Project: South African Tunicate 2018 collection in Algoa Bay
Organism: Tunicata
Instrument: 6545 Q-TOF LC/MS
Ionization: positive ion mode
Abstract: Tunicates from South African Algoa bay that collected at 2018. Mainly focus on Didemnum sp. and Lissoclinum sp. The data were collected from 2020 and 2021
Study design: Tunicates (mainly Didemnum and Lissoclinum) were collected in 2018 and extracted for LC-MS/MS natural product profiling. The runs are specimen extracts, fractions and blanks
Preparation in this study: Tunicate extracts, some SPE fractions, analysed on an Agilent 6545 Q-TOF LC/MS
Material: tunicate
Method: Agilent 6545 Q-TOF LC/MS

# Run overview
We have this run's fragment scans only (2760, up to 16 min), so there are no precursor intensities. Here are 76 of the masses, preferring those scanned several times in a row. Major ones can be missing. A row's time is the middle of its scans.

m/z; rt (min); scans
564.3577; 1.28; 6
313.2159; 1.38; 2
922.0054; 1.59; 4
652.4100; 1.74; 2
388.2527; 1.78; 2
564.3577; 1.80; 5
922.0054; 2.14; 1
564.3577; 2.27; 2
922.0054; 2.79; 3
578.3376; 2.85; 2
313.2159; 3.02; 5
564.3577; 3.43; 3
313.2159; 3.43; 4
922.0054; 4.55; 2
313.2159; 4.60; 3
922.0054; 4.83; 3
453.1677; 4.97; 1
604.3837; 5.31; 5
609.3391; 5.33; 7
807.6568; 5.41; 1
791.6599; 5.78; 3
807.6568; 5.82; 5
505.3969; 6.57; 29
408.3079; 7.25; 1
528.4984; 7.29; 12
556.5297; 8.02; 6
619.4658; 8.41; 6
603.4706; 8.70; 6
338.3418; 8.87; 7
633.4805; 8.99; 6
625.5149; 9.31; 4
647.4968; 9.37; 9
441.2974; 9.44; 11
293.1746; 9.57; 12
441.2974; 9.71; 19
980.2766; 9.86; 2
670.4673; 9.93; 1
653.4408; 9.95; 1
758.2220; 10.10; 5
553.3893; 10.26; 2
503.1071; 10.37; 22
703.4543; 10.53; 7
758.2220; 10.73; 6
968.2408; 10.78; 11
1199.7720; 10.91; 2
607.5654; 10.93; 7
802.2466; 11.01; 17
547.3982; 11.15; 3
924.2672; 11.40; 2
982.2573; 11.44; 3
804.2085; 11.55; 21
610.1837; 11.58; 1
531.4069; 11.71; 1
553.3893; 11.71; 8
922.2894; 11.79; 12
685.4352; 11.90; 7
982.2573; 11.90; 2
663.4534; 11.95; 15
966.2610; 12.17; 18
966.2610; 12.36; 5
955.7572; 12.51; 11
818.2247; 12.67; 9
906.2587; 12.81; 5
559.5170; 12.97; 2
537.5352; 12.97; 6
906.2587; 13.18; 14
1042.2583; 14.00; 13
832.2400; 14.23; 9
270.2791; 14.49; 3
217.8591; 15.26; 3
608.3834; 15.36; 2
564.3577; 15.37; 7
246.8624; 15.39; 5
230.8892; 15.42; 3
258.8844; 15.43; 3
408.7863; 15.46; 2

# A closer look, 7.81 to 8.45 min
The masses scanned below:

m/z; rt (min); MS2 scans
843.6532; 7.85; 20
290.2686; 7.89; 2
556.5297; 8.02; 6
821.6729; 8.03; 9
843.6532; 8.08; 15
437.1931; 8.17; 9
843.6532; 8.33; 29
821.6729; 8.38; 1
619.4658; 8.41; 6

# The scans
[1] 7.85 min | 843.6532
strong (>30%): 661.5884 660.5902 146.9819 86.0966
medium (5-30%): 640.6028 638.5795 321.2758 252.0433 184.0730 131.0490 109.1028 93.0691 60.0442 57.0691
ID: Ion C45H93N2NaO8P+, likely [M+Na]+ of C45H93N2O8P; structure open. Confidence 0.76.
Peak formulas, by exact mass:
- 146.9819 = C2H5NaO4P+
- 131.0490 = C9H7O+
- 93.0691 = C7H9+
- 86.0966 = C5H12N+
- 60.0442 = C2H6NO+
- 57.0691 = C4H9+

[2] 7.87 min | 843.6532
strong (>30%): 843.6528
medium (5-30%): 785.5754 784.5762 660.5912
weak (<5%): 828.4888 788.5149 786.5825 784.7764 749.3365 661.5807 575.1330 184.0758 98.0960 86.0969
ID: Ion formula probably C45H93N2NaO8P+. A better scan would help confirm this. Confidence 0.83.
Peak formulas, by exact mass:
- 843.6528 = C45H93N2NaO8P+ precursor
- 785.5754 = C41H83N2NaO8P+ (loss of C4H10)
- 184.0758 = C12H10NO+
- 98.0960 = C6H12N+
- 86.0969 = C5H12N+

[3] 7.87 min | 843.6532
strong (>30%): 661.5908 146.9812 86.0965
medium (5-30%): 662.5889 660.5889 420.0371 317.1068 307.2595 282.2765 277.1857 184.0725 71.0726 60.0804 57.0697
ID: Ion C45H93N2NaO8P+, likely [M+Na]+ of C45H93N2O8P; structure open. Confidence 0.76.
Peak formulas, by exact mass:
- 146.9812 = C2H5NaO4P+
- 86.0965 = C5H12N+
- 60.0804 = C3H10N+
- 57.0697 = C4H9+

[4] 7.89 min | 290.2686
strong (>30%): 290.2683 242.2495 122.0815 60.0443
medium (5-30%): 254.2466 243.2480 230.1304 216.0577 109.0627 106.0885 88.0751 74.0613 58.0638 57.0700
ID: Ion C16H36NO3+, likely [M+H]+ of C16H35NO3; structure open.

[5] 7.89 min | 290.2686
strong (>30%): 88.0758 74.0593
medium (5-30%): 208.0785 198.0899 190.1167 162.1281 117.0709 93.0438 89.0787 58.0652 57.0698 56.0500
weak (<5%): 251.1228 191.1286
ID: Ion C16H36NO3+, likely [M+H]+ of C16H35NO3; structure open. A better scan would help confirm this. Confidence 0.75.
Peak formulas, by exact mass:
- 88.0758 = C4H10NO+
- 74.0593 = C3H8NO+
- 58.0652 = C3H8N+
- 57.0698 = C4H9+
- 56.0500 = C3H6N+
Structure candidates, most likely first:
- hydroxyhexadecanoate, CCCCCCCCCCCCCCC(O)C(=O)O as [M+NH4]+ 0.08
- N,N-bis(2-hydroxyethyl)dodecan-1-amine oxide, CCCCCCCCCCCC[N+]([O-])(CCO)CCO as [M+H]+ 0.03
- other 0.89

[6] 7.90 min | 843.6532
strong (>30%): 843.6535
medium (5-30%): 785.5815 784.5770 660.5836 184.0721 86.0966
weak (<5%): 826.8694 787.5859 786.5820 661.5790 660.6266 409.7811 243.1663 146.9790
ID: Ion formula probably C45H93N2NaO8P+. A better scan would help confirm this. Confidence 0.84.
Peak formulas, by exact mass:
- 843.6535 = C45H93N2NaO8P+ precursor
- 785.5815 = C41H83N2NaO8P+ (loss of C4H10)
- 86.0966 = C5H12N+

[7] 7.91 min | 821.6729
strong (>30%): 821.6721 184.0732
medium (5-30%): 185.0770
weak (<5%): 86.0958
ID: Ion formula C45H94N2O8P+; adduct and structure open. Confidence 0.98. Class: Glycerophospholipids.
Peak formulas, by exact mass:
- 821.6721 = C45H94N2O8P+ precursor
- 184.0732 = C5H15NO4P+

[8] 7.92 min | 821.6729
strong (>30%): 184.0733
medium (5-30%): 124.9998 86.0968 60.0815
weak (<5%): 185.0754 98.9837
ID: Ion formula probably C45H94N2O8P+. Confidence 0.79.
Peak formulas, by exact mass:
- 184.0733 = C5H15NO4P+
- 124.9998 = C2H6O4P+
- 86.0968 = C5H12N+
- 60.0815 = C3H10N+

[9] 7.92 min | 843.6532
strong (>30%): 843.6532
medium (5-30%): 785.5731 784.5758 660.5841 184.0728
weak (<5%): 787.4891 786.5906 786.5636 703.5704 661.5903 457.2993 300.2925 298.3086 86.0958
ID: Ion formula probably C45H93N2NaO8P+. Confidence 0.85.
Peak formulas, by exact mass:
- 843.6532 = C45H93N2NaO8P+ precursor
- 785.5731 = C41H83N2NaO8P+ (loss of C4H10)
- 298.3086 = C19H40NO+
- 86.0958 = C5H12N+

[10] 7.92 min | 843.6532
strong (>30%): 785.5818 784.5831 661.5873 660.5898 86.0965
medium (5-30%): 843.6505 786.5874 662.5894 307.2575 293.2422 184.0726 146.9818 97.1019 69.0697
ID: Ion C45H93N2NaO8P+, likely [M+Na]+ of C45H93N2O8P; structure open. Confidence 0.84.
Peak formulas, by exact mass:
- 843.6505 = C45H93N2NaO8P+ precursor
- 785.5818 = C41H83N2NaO8P+ (loss of C4H10)
- 784.5831 = C42H84NNaO8P+ (loss of C3H9N)
- 307.2575 = C15H35N2O4+
- 293.2422 = C14H33N2O4+
- 146.9818 = C2H5NaO4P+
- 97.1019 = C7H13+
- 86.0965 = C5H12N+
- 69.0697 = C5H9+

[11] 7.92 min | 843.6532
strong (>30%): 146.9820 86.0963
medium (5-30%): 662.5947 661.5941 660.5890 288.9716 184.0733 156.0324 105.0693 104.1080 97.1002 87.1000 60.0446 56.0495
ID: Ion C45H93N2NaO8P+, likely [M+Na]+ of C45H93N2O8P; structure open. Confidence 0.75.
Peak formulas, by exact mass:
- 146.9820 = C2H5NaO4P+
- 105.0693 = C8H9+
- 97.1002 = C7H13+
- 86.0963 = C5H12N+
- 60.0446 = C2H6NO+
- 56.0495 = C3H6N+

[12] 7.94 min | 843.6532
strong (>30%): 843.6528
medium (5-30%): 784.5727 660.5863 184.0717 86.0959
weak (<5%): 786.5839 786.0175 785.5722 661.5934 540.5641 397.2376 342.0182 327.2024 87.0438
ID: Ion formula probably C45H93N2NaO8P+. A better scan would help confirm this. Confidence 0.84.
Peak formulas, by exact mass:
- 843.6528 = C45H93N2NaO8P+ precursor
- 87.0438 = C4H7O2+
- 86.0959 = C5H12N+

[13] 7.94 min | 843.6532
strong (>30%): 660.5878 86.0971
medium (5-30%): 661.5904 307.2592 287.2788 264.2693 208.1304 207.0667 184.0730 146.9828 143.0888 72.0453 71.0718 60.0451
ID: Ion C45H93N2NaO8P+, likely [M+Na]+ of C45H93N2O8P; structure open. Confidence 0.76.
Peak formulas, by exact mass:
- 660.5878 = C40H79NNaO4+ (loss of C5H14NO4P)
- 264.2693 = C18H34N+
- 208.1304 = C10H19NNaO2+
- 86.0971 = C5H12N+
- 72.0453 = C3H6NO+
- 60.0451 = C2H6NO+

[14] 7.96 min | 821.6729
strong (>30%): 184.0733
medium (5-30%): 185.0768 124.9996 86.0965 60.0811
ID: Ion formula probably C45H94N2O8P+. Confidence 0.79.
Peak formulas, by exact mass:
- 184.0733 = C5H15NO4P+
- 124.9996 = C2H6O4P+
- 86.0965 = C5H12N+
- 60.0811 = C3H10N+

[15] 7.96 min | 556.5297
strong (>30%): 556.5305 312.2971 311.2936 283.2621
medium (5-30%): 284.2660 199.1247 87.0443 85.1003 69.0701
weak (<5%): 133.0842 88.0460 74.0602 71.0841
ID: Ion formula probably C34H70NO4+. Confidence 0.87.
Peak formulas, by exact mass:
- 556.5305 = C34H70NO4+ precursor
- 311.2936 = C20H39O2+
- 283.2621 = C18H35O2+
- 87.0443 = C4H7O2+
- 85.1003 = C6H13+
- 69.0701 = C5H9+

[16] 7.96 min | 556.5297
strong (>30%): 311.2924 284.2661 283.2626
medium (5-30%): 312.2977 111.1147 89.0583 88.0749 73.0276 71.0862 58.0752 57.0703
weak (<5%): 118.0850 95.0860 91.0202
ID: Ion formula probably C34H70NO4+. A better scan would help confirm this.

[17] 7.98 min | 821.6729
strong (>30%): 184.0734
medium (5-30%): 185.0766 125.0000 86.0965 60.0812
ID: Ion formula probably C45H94N2O8P+. Confidence 0.79.
Peak formulas, by exact mass:
- 184.0734 = C5H15NO4P+
- 125.0000 = C2H6O4P+
- 86.0965 = C5H12N+
- 60.0812 = C3H10N+

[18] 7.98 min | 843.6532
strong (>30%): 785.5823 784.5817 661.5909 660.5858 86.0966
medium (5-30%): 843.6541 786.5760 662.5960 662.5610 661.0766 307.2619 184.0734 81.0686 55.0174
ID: Ion C45H93N2NaO8P+, likely [M+Na]+ of C45H93N2O8P; structure open. Confidence 0.83.
Peak formulas, by exact mass:
- 843.6541 = C45H93N2NaO8P+ precursor
- 784.5817 = C42H84NNaO8P+ (loss of C3H9N)
- 662.5610 = C39H78NNaO3P+ (loss of C6H15NO5)
- 86.0966 = C5H12N+
- 55.0174 = C3H3O+

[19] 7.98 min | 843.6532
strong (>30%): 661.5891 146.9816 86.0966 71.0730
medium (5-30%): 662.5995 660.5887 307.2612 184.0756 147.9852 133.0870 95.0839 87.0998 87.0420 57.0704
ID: Ion C45H93N2NaO8P+, likely [M+Na]+ of C45H93N2O8P; structure open. Confidence 0.77.
Peak formulas, by exact mass:
- 184.0756 = C12H10NO+
- 146.9816 = C2H5NaO4P+
- 86.0966 = C5H12N+
- 57.0704 = C4H9+

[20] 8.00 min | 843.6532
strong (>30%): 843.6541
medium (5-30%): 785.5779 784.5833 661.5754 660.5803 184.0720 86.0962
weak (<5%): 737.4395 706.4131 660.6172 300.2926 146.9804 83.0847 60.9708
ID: Ion C45H93N2NaO8P+, likely [M+Na]+ of C45H93N2O8P; structure open. A better scan would help confirm this. Confidence 0.80.
Peak formulas, by exact mass:
- 843.6541 = C45H93N2NaO8P+ precursor
- 785.5779 = C41H83N2NaO8P+ (loss of C4H10)
- 784.5833 = C42H84NNaO8P+ (loss of C3H9N)
- 86.0962 = C5H12N+
- 83.0847 = C6H11+

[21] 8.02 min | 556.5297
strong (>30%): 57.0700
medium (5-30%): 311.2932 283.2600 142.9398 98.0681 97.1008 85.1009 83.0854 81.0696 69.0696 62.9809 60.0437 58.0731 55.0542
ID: Ion C34H70NO4+, likely [M+NH4]+ of C34H66O4; structure open. Confidence 0.91.
Peak formulas, by exact mass:
- 311.2932 = C20H39O2+
- 97.1008 = C7H13+
- 85.1009 = C6H13+
- 83.0854 = C6H11+
- 81.0696 = C6H9+
- 69.0696 = C5H9+
- 57.0700 = C4H9+
- 55.0542 = C4H7+
Structure candidates for C34H66O4 [M+NH4]+, most likely first:
- 2-hexadecanoyloxyethyl hexadecanoate, CCCCCCCCCCCCCCCC(=O)OCCOC(=O)CCCCCCCCCCCCCCC 0.11
- other 0.89

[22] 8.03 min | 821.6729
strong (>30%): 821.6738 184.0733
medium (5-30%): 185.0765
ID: Ion formula C45H94N2O8P+; adduct and structure open. Confidence 0.98. Class: Glycerophospholipids.
Peak formulas, by exact mass:
- 821.6738 = C45H94N2O8P+ precursor
- 184.0733 = C5H15NO4P+

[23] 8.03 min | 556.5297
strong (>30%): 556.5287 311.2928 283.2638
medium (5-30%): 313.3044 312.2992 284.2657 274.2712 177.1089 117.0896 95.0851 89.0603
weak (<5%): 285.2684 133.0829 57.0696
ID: Ion formula probably C34H70NO4+. A better scan would help confirm this. Confidence 0.80.
Peak formulas, by exact mass:
- 556.5287 = C34H70NO4+ precursor
- 311.2928 = C20H39O2+
- 283.2638 = C18H35O2+
- 95.0851 = C7H11+
- 57.0696 = C4H9+
Structure candidates for C34H66O4 [M+NH4]+, most likely first:
- 2-hexadecanoyloxyethyl hexadecanoate, CCCCCCCCCCCCCCCC(=O)OCCOC(=O)CCCCCCCCCCCCCCC 0.09
- other 0.91

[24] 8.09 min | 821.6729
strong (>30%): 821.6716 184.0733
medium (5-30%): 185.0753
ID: Ion formula C45H94N2O8P+; adduct and structure open. Confidence 0.98. Class: Glycerophospholipids.
Peak formulas, by exact mass:
- 821.6716 = C45H94N2O8P+ precursor
- 184.0733 = C5H15NO4P+

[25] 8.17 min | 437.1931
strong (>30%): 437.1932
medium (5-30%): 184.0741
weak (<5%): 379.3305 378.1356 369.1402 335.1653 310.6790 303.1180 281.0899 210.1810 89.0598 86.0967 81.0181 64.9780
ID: Small ions: 89.0598 C4H9O2+, 86.0967 C5H12N+. No formula scored well. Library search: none.

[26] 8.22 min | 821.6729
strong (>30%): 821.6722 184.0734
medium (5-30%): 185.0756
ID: Ion formula C45H94N2O8P+; adduct and structure open. Confidence 0.98. Class: Glycerophospholipids.
Peak formulas, by exact mass:
- 821.6722 = C45H94N2O8P+ precursor
- 184.0734 = C5H15NO4P+

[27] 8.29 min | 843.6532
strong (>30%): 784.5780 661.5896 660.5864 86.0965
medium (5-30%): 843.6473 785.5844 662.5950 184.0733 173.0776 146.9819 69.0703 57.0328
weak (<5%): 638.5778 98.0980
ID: Ion C45H93N2NaO8P+, likely [M+Na]+ of C45H93N2O8P; structure open. Confidence 0.84.
Peak formulas, by exact mass:
- 843.6473 = C45H93N2NaO8P+ precursor
- 784.5780 = C42H84NNaO8P+ (loss of C3H9N)
- 173.0776 = C6H14NaO4+
- 146.9819 = C2H5NaO4P+
- 86.0965 = C5H12N+
- 69.0703 = C5H9+
- 57.0328 = C3H5O+

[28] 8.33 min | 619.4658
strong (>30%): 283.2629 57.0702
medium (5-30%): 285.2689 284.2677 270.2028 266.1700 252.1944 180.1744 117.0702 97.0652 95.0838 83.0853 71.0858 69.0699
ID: Ion C34H64N2NaO6+, likely [M+Na]+ of C34H64N2O6; structure open. A better scan would help confirm this. Confidence 0.74.
Peak formulas, by exact mass:
- 283.2629 = C18H35O2+
- 270.2028 = C13H29NNaO3+
- 180.1744 = C12H22N+
- 117.0702 = C9H9+
- 97.0652 = C6H9O+
- 83.0853 = C6H11+
- 71.0858 = C5H11+
- 69.0699 = C5H9+
- 57.0702 = C4H9+

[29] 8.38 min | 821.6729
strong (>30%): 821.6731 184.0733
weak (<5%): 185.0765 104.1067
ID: Ion formula C45H94N2O8P+; adduct and structure open. Confidence 0.98.
Peak formulas, by exact mass:
- 821.6731 = C45H94N2O8P+ precursor
- 184.0733 = C5H15NO4P+

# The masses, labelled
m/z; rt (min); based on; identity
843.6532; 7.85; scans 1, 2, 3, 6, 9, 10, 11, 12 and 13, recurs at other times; probably C45H93N2O8P [M+Na]+ (perhaps background, or a peak's tail)
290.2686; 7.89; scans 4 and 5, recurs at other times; probably C16H35NO3 [M+H]+ (perhaps background, or a peak's tail)
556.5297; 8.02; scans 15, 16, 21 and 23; probably C34H66O4 [M+NH4]+
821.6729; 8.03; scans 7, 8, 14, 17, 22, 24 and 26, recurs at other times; C45H94N2O8P+ (perhaps background, or a peak's tail)
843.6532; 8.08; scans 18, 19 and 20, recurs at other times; probably C45H93N2O8P [M+Na]+ (perhaps background, or a peak's tail)
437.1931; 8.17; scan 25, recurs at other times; unknown (perhaps background, or a peak's tail)
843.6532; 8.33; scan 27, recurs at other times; probably C45H93N2O8P [M+Na]+ (perhaps background, or a peak's tail)
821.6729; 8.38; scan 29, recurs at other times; C45H94N2O8P+ (perhaps background, or a peak's tail)
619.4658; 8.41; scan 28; probably C34H64N2O6 [M+Na]+